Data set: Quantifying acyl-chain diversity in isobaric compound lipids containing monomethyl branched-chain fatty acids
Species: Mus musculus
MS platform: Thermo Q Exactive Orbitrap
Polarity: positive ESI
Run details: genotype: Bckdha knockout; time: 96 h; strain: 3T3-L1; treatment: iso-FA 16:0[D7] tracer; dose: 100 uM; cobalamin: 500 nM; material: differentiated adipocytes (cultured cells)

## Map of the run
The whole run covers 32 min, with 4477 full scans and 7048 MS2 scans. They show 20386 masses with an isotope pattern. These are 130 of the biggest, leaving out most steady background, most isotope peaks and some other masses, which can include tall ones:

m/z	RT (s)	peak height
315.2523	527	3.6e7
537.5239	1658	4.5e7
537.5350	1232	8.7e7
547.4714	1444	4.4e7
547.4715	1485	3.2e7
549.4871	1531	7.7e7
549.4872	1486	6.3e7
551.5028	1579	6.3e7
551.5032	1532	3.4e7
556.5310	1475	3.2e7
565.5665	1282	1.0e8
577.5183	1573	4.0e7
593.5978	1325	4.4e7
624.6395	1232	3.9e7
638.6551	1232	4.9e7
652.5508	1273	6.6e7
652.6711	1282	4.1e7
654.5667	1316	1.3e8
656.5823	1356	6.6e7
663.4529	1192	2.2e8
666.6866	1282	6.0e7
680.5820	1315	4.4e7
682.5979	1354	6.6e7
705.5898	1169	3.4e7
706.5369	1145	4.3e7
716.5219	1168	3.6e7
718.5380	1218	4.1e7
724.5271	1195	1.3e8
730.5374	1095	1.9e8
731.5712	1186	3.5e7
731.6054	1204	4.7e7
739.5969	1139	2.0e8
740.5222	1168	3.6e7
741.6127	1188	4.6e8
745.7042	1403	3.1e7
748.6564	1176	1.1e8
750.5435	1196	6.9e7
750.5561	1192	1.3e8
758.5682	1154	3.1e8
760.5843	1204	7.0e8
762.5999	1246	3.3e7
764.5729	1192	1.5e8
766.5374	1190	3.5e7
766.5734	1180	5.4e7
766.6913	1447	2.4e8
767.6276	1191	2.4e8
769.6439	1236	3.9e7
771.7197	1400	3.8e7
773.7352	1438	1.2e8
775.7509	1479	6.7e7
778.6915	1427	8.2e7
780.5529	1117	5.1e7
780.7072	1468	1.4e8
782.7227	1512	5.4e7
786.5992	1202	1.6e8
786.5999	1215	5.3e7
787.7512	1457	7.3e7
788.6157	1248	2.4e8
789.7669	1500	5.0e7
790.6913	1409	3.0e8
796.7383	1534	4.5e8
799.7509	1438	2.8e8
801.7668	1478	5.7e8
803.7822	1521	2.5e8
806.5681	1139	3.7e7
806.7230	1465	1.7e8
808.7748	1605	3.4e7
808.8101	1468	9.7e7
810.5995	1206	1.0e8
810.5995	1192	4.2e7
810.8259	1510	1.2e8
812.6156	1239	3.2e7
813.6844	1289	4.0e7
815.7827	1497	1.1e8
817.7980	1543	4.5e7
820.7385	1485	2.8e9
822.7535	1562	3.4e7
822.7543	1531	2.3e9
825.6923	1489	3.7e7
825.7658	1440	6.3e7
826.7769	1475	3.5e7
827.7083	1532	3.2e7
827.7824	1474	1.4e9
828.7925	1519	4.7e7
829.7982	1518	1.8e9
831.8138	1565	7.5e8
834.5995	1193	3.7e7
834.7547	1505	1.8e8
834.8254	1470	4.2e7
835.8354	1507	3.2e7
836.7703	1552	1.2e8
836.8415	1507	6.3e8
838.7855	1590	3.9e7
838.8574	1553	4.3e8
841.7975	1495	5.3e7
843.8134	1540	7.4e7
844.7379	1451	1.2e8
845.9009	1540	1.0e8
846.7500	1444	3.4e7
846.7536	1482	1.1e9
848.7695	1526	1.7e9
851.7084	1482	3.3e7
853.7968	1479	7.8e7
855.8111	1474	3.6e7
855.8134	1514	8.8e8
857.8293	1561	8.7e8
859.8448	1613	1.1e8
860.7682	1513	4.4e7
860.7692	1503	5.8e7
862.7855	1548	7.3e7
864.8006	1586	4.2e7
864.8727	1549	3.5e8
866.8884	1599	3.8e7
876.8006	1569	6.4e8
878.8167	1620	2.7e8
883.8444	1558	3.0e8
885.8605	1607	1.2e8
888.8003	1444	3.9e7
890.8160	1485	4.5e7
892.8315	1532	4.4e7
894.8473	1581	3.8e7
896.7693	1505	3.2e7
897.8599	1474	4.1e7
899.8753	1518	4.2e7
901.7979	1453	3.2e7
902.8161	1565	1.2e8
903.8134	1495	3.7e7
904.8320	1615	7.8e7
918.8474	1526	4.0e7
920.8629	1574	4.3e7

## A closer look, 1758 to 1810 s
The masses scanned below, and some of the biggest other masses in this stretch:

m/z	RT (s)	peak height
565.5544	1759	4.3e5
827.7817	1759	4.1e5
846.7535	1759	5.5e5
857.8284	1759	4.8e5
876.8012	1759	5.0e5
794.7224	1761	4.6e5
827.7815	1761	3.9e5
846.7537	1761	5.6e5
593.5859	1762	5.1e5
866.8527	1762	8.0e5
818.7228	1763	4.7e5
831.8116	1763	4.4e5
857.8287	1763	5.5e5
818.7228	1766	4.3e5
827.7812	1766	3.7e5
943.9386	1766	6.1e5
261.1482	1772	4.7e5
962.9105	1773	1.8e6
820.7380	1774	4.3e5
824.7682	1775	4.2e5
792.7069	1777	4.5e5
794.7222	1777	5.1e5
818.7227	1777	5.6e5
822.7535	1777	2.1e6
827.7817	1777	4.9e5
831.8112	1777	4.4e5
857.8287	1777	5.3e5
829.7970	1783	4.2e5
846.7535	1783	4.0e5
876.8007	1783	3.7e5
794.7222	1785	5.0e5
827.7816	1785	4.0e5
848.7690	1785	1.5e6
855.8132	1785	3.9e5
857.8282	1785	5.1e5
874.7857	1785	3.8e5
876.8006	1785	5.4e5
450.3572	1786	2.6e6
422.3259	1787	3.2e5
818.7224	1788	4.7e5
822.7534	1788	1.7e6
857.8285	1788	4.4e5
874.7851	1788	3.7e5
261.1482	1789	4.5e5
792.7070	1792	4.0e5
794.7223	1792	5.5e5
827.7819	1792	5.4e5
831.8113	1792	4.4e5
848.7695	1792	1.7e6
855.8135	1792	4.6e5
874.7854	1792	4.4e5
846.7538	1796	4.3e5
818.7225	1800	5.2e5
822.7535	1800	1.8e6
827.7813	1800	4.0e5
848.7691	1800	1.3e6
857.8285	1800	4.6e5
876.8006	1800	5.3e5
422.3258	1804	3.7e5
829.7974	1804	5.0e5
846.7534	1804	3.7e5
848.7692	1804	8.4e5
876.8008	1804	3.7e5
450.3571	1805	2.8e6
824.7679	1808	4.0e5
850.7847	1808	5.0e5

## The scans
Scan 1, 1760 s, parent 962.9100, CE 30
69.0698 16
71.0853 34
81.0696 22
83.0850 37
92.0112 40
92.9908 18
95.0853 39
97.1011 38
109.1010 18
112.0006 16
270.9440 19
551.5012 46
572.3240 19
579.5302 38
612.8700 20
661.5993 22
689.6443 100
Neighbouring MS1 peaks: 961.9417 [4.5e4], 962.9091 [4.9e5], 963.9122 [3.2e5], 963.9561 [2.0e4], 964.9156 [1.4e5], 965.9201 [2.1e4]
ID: Ion formula C61H120NO6+; adduct and structure open. Estimated probability 1.00. Class: Glycerolipids.
Peak formulas, by exact mass:
69.0698 = C5H9+
71.0853 = C5H11+
81.0696 = C6H9+
83.0850 = C6H11+
95.0853 = C7H11+
97.1011 = C7H13+
109.1010 = C8H13+
551.5012 = C35H67O4+
661.5993 = C42H79NO4+•
689.6443 = C45H85O4+

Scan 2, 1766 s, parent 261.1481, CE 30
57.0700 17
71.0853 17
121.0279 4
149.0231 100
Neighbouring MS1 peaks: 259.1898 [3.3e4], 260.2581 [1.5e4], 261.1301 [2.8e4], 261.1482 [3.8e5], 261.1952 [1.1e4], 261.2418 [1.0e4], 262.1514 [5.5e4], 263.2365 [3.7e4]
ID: Ion formula C16H21O3+; adduct and structure open. Estimated probability 1.00. Class: Benzene and substituted derivatives.
Peak formulas, by exact mass:
57.0700 = C4H9+
71.0853 = C5H11+
121.0279 = C7H5O2+
149.0231 = C8H5O3+

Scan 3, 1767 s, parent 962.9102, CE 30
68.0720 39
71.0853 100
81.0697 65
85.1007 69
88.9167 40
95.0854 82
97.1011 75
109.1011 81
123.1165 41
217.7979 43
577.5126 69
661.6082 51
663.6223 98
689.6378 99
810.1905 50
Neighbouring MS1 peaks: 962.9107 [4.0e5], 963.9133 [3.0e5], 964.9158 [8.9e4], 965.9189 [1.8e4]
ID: Ion formula probably C61H120NO6+.
Peak formulas, by exact mass:
71.0853 = C5H11+
81.0697 = C6H9+
85.1007 = C6H13+
95.0854 = C7H11+
97.1011 = C7H13+
109.1011 = C8H13+
123.1165 = C9H15+

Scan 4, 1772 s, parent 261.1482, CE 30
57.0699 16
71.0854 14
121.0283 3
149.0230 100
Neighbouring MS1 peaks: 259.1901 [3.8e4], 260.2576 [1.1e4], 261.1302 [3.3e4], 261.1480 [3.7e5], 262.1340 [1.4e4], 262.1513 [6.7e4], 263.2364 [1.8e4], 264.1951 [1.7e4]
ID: Ion formula C16H21O3+; adduct and structure open. Estimated probability 1.00. Class: Benzene and substituted derivatives.
Peak formulas, by exact mass:
57.0699 = C4H9+
71.0854 = C5H11+
149.0230 = C8H5O3+

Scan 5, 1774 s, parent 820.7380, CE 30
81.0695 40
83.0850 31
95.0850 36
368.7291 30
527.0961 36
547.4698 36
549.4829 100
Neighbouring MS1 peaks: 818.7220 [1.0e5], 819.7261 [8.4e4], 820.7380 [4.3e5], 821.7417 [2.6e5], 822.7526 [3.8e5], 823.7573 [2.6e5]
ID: Lipid: TG 48:2 (C51H94O6, [M+NH4]+).
Peak formulas, by exact mass:
81.0695 = C6H9+
83.0850 = C6H11+
95.0850 = C7H11+
547.4698 = C35H63O4+

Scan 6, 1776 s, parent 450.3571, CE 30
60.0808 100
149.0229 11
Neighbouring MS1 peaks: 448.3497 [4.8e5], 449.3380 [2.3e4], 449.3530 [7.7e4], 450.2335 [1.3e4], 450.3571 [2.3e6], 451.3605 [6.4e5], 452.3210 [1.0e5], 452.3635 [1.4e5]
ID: Ion formula C27H48NO4+; adduct and structure open. Estimated probability 0.97.
Peak formulas, by exact mass:
60.0808 = C3H10N+
149.0229 = C8H5O3+

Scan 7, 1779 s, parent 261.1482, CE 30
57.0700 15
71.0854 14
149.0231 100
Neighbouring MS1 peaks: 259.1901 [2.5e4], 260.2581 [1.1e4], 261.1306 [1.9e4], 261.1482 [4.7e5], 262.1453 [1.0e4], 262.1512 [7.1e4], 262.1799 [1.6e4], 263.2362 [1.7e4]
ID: Ion formula C16H21O3+; adduct and structure open. Estimated probability 1.00. Class: Benzene and substituted derivatives.
Peak formulas, by exact mass:
57.0700 = C4H9+
71.0854 = C5H11+
149.0231 = C8H5O3+

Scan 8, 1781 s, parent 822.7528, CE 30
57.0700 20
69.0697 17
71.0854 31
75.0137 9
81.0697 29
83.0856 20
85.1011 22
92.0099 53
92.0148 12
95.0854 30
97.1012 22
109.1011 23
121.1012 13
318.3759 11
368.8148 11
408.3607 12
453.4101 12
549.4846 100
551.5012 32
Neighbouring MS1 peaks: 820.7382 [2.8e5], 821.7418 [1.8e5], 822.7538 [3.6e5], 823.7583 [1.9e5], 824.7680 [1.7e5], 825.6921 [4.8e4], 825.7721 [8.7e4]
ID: triacylglycerol; TG 48:1; C51H96O6; [M+NH4]+.
Peak formulas, by exact mass:
57.0700 = C4H9+
69.0697 = C5H9+
71.0854 = C5H11+
81.0697 = C6H9+
83.0856 = C6H11+
85.1011 = C6H13+
95.0854 = C7H11+
97.1012 = C7H13+
109.1011 = C8H13+
121.1012 = C9H13+
408.3607 = C29H46N+
549.4846 = C35H65O4+
551.5012 = C35H67O4+

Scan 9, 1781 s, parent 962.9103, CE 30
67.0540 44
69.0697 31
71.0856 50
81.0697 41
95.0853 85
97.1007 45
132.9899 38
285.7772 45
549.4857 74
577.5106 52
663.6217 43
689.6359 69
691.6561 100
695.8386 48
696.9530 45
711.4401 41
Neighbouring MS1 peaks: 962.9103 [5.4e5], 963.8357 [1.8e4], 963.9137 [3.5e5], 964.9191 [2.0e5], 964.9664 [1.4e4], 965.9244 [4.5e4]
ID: Ion formula probably C61H120NO6+.
Peak formulas, by exact mass:
67.0540 = C5H7+
69.0697 = C5H9+
71.0856 = C5H11+
81.0697 = C6H9+
95.0853 = C7H11+
97.1007 = C7H13+
549.4857 = C35H65O4+
691.6561 = C45H87O4+

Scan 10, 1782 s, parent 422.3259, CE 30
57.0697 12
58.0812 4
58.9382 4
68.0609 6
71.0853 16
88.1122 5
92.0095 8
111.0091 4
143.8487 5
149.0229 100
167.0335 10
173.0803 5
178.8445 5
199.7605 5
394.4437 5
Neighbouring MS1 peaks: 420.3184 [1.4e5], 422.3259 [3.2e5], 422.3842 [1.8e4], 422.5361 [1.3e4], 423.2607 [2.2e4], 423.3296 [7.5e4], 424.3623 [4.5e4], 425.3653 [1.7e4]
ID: Likely formula C25H40O4 ([M+NH4]+, ion C25H44NO4+). Estimated probability 0.91. Class: Benzene and substituted derivatives.
Peak formulas, by exact mass:
57.0697 = C4H9+
71.0853 = C5H11+
149.0229 = C8H5O3+
167.0335 = C8H7O4+
173.0803 = C8H13O4+

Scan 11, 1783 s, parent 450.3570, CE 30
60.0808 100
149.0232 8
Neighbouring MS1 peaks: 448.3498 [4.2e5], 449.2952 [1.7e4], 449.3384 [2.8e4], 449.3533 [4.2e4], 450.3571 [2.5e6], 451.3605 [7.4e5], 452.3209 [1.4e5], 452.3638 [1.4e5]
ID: Ion formula C27H48NO4+; adduct and structure open. Estimated probability 0.97.
Peak formulas, by exact mass:
60.0808 = C3H10N+
149.0232 = C8H5O3+

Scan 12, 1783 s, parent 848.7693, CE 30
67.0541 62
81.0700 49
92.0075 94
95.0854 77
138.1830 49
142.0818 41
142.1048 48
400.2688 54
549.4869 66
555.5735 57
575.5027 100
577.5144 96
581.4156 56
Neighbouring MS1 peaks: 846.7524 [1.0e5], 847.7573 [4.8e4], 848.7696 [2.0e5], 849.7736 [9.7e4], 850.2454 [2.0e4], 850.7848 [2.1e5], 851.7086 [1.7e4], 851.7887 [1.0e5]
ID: Ion formula C53H102NO6+; adduct and structure open. Estimated probability 1.00. Class: Glycerolipids.
Peak formulas, by exact mass:
67.0541 = C5H7+
81.0700 = C6H9+
95.0854 = C7H11+
400.2688 = C21H38NO6+
549.4869 = C35H65O4+
555.5735 = C39H73N+•
575.5027 = C37H67O4+

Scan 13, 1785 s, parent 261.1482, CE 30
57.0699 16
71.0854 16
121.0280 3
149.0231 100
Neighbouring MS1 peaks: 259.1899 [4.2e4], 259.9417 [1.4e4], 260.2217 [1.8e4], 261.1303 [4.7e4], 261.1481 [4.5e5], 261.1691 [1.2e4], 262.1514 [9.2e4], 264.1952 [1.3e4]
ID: Ion formula C16H21O3+; adduct and structure open. Estimated probability 1.00. Class: Benzene and substituted derivatives.
Peak formulas, by exact mass:
57.0699 = C4H9+
71.0854 = C5H11+
149.0231 = C8H5O3+

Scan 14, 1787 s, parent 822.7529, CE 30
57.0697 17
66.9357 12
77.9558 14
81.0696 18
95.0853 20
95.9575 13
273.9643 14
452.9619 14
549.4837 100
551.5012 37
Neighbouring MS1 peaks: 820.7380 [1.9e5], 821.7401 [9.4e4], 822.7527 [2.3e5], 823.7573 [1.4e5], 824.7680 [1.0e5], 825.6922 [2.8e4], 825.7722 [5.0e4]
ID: triacylglycerol; TG 48:1; C51H96O6; [M+NH4]+. Sum composition; the individual chains are not resolved.
Peak formulas, by exact mass:
57.0697 = C4H9+
81.0696 = C6H9+
95.0853 = C7H11+
551.5012 = C35H67O4+

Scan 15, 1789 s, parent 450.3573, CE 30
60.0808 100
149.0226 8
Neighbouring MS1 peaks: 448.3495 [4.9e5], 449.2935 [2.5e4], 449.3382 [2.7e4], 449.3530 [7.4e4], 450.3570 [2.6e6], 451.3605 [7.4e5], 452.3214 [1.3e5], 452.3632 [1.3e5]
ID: Ion formula probably C27H48NO4+. Estimated probability 0.56.
Peak formulas, by exact mass:
60.0808 = C3H10N+
149.0226 = C8H5O3+

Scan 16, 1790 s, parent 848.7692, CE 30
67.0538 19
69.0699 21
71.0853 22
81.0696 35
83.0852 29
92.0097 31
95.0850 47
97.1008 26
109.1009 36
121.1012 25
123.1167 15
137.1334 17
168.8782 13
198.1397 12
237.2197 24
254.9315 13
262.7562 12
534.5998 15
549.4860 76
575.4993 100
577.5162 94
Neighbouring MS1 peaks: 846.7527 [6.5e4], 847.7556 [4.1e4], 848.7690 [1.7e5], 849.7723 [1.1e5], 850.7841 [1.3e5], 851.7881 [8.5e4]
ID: triacylglycerol; TG 50:2; C53H98O6; [M+NH4]+.
Peak formulas, by exact mass:
67.0538 = C5H7+
69.0699 = C5H9+
71.0853 = C5H11+
81.0696 = C6H9+
83.0852 = C6H11+
95.0850 = C7H11+
97.1008 = C7H13+
109.1009 = C8H13+
121.1012 = C9H13+
123.1167 = C9H15+
198.1397 = C15H18+•
549.4860 = C35H65O4+
577.5162 = C37H69O4+

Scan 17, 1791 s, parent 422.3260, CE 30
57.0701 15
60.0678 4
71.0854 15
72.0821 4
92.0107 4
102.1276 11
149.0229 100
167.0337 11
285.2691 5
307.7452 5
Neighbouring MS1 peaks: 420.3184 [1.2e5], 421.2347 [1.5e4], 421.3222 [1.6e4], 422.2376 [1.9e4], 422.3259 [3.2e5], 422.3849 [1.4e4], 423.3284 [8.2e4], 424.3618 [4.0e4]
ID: Likely formula C25H40O4 ([M+NH4]+, ion C25H44NO4+). Estimated probability 0.92. Class: Benzene and substituted derivatives.
Peak formulas, by exact mass:
57.0701 = C4H9+
71.0854 = C5H11+
149.0229 = C8H5O3+
167.0337 = C8H7O4+

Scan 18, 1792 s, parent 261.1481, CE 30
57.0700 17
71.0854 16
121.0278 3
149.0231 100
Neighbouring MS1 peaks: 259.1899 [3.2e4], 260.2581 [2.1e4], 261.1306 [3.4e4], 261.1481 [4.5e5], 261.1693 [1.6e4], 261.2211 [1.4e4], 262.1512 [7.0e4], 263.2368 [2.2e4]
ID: Ion formula C16H21O3+; adduct and structure open. Estimated probability 1.00. Class: Benzene and substituted derivatives.
Peak formulas, by exact mass:
57.0700 = C4H9+
71.0854 = C5H11+
149.0231 = C8H5O3+

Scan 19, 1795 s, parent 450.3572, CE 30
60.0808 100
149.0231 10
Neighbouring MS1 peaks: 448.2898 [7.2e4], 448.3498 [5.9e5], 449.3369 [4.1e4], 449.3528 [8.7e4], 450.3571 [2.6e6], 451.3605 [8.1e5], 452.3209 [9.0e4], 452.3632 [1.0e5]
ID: Ion formula C27H48NO4+; adduct and structure open. Estimated probability 0.97.
Peak formulas, by exact mass:
60.0808 = C3H10N+
149.0231 = C8H5O3+

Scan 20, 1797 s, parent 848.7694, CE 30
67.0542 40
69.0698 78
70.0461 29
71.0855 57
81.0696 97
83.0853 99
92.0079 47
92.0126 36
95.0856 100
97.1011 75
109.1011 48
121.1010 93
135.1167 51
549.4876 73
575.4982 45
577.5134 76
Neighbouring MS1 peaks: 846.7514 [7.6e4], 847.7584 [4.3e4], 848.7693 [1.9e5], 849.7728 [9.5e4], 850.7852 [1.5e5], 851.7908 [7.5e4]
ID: Ion formula C53H102NO6+; adduct and structure open. Estimated probability 1.00. Class: Glycerolipids.
Peak formulas, by exact mass:
67.0542 = C5H7+
69.0698 = C5H9+
71.0855 = C5H11+
81.0696 = C6H9+
83.0853 = C6H11+
95.0856 = C7H11+
97.1011 = C7H13+
109.1011 = C8H13+
121.1010 = C9H13+
135.1167 = C10H15+
549.4876 = C35H65O4+

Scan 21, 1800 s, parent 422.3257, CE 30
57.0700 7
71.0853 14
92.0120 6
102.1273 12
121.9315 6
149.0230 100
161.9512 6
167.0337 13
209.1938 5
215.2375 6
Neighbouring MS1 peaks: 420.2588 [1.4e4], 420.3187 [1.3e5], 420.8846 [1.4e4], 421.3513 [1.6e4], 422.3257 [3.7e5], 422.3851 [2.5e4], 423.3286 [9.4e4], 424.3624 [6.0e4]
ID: Likely formula C25H40O4 ([M+NH4]+, ion C25H44NO4+). Estimated probability 0.92. Class: Benzene and substituted derivatives.
Peak formulas, by exact mass:
57.0700 = C4H9+
71.0853 = C5H11+
149.0230 = C8H5O3+
167.0337 = C8H7O4+

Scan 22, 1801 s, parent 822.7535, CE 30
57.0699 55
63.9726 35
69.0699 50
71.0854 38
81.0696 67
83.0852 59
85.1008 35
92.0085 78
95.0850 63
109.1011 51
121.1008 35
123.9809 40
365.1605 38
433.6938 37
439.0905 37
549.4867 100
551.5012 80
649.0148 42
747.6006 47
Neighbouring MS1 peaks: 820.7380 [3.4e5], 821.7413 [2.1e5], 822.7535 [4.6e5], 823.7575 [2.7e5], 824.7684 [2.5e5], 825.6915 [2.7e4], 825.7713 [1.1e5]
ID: Ion formula C51H100NO6+; adduct and structure open. Estimated probability 1.00. Class: Glycerolipids.
Peak formulas, by exact mass:
57.0699 = C4H9+
69.0699 = C5H9+
71.0854 = C5H11+
81.0696 = C6H9+
83.0852 = C6H11+
85.1008 = C6H13+
95.0850 = C7H11+
109.1011 = C8H13+
121.1008 = C9H13+
549.4867 = C35H65O4+
551.5012 = C35H67O4+

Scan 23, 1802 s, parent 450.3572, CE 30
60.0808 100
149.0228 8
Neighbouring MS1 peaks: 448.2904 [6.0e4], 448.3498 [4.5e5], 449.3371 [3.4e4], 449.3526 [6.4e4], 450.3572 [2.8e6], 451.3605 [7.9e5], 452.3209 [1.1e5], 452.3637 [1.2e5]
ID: Ion formula probably C27H48NO4+. Estimated probability 0.56.
Peak formulas, by exact mass:
60.0808 = C3H10N+
149.0228 = C8H5O3+

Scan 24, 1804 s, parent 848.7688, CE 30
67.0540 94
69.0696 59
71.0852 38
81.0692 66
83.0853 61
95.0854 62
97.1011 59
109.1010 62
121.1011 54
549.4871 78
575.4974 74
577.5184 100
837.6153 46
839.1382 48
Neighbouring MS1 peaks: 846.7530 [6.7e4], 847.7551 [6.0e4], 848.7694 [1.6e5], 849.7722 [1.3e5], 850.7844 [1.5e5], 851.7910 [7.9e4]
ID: Likely formula C53H98O6 ([M+NH4]+, ion C53H102NO6+). Estimated probability 1.00. Class: Glycerolipids.
Peak formulas, by exact mass:
67.0540 = C5H7+
69.0696 = C5H9+
71.0852 = C5H11+
81.0692 = C6H9+
83.0853 = C6H11+
95.0854 = C7H11+
97.1011 = C7H13+
109.1010 = C8H13+
121.1011 = C9H13+
549.4871 = C35H65O4+
577.5184 = C37H69O4+

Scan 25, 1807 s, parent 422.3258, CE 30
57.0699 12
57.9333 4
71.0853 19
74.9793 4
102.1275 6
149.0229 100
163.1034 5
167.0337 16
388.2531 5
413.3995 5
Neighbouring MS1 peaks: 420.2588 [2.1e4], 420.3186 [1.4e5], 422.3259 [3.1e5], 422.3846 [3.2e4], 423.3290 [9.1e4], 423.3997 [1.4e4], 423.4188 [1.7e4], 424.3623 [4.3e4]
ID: Likely formula C25H40O4 ([M+NH4]+, ion C25H44NO4+). Estimated probability 0.93. Class: Benzene and substituted derivatives.
Peak formulas, by exact mass:
57.0699 = C4H9+
71.0853 = C5H11+
149.0229 = C8H5O3+
167.0337 = C8H7O4+

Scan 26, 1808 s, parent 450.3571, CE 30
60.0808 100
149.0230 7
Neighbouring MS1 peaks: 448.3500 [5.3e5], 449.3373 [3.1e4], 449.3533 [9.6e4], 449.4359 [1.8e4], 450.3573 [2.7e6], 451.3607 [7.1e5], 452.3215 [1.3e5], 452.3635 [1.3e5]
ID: Ion formula probably C27H48NO4+. Estimated probability 0.56.
Peak formulas, by exact mass:
60.0808 = C3H10N+
149.0230 = C8H5O3+

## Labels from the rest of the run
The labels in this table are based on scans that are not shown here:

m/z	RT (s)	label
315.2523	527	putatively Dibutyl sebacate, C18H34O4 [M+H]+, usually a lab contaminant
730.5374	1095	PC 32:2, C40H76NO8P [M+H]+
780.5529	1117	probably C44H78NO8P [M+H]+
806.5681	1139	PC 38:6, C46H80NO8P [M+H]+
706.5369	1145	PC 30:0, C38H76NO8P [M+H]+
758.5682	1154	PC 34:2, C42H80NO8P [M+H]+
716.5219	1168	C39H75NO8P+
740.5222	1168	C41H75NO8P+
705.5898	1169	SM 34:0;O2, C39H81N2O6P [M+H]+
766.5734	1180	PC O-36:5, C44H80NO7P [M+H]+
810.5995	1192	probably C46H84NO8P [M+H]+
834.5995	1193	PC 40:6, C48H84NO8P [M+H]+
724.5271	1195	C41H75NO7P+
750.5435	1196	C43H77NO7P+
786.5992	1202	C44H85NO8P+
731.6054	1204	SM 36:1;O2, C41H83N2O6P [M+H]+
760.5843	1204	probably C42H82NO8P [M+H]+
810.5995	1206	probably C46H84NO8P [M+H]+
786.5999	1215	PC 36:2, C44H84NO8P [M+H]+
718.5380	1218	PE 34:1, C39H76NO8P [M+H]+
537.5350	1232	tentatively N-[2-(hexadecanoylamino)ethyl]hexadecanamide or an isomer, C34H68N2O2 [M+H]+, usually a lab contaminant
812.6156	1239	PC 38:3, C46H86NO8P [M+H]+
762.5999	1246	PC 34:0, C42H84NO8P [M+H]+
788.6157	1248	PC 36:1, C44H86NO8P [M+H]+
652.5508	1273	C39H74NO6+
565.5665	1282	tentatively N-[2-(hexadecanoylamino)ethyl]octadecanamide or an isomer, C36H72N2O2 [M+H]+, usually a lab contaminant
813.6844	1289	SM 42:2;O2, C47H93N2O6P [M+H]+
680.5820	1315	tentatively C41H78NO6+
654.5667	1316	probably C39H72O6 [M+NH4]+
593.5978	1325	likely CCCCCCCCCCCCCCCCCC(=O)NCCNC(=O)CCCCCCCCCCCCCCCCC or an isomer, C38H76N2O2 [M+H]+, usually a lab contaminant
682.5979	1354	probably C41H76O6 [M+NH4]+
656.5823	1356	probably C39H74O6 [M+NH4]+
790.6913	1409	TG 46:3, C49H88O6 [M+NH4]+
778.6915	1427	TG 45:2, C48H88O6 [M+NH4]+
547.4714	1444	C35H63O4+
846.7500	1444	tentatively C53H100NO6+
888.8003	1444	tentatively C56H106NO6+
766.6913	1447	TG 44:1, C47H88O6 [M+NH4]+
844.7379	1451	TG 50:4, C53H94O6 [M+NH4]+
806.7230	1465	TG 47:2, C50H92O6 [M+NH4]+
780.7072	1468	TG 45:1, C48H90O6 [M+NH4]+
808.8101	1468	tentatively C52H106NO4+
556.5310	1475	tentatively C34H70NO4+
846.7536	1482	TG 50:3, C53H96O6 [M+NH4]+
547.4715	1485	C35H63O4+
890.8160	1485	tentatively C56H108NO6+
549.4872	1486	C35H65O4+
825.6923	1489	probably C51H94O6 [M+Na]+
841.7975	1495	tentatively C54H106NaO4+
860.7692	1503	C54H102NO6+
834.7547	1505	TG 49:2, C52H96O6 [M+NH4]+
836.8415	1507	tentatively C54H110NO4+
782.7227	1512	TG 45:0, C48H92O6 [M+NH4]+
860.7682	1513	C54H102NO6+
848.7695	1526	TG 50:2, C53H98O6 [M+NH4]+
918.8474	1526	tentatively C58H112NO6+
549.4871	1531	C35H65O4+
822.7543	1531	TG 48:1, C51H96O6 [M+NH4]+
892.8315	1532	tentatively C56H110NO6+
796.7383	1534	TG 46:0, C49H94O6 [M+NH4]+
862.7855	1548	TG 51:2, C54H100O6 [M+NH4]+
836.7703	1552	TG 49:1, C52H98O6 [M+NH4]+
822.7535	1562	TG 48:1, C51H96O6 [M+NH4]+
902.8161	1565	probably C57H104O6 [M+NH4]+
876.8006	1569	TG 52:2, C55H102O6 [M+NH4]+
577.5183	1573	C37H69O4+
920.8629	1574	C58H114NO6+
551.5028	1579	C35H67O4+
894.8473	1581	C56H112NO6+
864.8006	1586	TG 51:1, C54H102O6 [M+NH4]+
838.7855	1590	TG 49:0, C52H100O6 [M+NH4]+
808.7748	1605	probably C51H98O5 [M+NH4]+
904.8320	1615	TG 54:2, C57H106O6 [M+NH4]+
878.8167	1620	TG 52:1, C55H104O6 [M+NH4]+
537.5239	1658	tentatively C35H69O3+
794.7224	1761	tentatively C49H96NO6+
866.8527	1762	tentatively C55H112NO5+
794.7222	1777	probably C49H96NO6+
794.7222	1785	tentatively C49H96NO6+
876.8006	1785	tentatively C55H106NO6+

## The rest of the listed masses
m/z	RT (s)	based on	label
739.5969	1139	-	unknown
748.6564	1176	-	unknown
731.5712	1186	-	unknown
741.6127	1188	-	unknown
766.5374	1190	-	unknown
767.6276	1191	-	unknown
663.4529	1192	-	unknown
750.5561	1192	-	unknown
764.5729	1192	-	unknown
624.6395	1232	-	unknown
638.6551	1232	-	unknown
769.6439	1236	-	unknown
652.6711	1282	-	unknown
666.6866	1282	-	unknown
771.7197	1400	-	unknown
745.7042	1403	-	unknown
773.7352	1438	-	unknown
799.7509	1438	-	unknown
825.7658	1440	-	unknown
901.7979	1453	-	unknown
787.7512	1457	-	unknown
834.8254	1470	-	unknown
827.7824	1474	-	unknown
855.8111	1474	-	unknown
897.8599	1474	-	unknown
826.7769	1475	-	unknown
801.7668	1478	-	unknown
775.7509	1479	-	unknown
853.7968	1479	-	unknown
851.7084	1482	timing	probably [M+Na]+ of the molecule that gives 846.7536 (TG 50:3)
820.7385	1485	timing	probably [M+NH4]+ of the molecule that gives 825.6923 (C51H94O6)
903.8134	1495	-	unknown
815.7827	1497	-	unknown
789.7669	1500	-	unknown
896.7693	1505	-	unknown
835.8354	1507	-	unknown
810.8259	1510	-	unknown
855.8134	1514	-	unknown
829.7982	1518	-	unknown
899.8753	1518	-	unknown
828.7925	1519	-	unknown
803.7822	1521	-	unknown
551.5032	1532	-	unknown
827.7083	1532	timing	probably [M+Na]+ of the molecule that gives 822.7543 (TG 48:1)
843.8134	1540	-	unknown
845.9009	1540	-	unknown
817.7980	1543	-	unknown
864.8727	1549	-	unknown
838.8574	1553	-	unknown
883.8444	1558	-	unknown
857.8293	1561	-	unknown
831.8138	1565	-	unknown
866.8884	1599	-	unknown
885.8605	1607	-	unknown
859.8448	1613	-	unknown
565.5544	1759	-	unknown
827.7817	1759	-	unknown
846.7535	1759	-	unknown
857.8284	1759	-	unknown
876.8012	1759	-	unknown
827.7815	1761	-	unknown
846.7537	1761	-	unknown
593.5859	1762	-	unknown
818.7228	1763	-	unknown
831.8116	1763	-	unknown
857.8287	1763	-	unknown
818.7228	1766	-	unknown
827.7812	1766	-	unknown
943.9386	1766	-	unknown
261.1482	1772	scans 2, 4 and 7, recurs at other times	C16H21O3+ (perhaps background, or a peak's tail)
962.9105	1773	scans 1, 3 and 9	C61H120NO6+
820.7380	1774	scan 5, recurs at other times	TG 48:2, C51H94O6 [M+NH4]+ (perhaps background, or a peak's tail)
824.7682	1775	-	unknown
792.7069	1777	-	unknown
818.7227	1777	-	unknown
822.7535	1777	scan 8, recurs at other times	TG 48:1, C51H96O6 [M+NH4]+ (perhaps background, or a peak's tail)
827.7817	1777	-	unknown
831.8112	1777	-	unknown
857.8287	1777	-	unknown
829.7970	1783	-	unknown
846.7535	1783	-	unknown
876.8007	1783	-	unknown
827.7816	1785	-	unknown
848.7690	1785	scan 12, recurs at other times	C53H102NO6+ (perhaps background, or a peak's tail)
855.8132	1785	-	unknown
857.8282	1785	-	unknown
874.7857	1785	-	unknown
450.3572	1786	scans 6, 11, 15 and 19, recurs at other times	C27H48NO4+ (perhaps background, or a peak's tail)
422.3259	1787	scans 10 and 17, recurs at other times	probably C25H40O4 [M+NH4]+ (perhaps background, or a peak's tail)
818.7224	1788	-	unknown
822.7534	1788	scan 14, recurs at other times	TG 48:1, C51H96O6 [M+NH4]+ (perhaps background, or a peak's tail)
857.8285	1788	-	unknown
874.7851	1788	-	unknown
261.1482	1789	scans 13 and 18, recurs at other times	C16H21O3+ (perhaps background, or a peak's tail)
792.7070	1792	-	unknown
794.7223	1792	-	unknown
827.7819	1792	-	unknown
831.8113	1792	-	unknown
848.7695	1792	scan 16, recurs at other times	TG 50:2, C53H98O6 [M+NH4]+ (perhaps background, or a peak's tail)
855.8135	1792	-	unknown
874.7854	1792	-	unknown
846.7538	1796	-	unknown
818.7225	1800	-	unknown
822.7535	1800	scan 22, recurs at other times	C51H100NO6+ (perhaps background, or a peak's tail)
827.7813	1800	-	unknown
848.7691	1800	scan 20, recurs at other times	C53H102NO6+ (perhaps background, or a peak's tail)
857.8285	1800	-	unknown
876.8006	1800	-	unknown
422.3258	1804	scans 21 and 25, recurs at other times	probably C25H40O4 [M+NH4]+ (perhaps background, or a peak's tail)
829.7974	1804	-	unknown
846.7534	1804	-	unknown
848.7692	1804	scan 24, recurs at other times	probably C53H98O6 [M+NH4]+ (perhaps background, or a peak's tail)
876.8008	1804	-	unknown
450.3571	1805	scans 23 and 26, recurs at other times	tentatively C27H48NO4+ (perhaps background, or a peak's tail)
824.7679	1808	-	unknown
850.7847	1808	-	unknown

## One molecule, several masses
- At 1482 s, 2 masses probably come from one molecule, TG 50:3 (C53H96O6): 846.7536 [M+NH4]+ and 851.7084 [M+Na]+.
- At 1489 s, 2 masses probably come from one molecule, C51H94O6: 825.6923 [M+Na]+ and 820.7385 [M+NH4]+.
- At 1531 s, 2 masses probably come from one molecule, TG 48:1 (C51H96O6): 822.7543 [M+NH4]+ and 827.7083 [M+Na]+.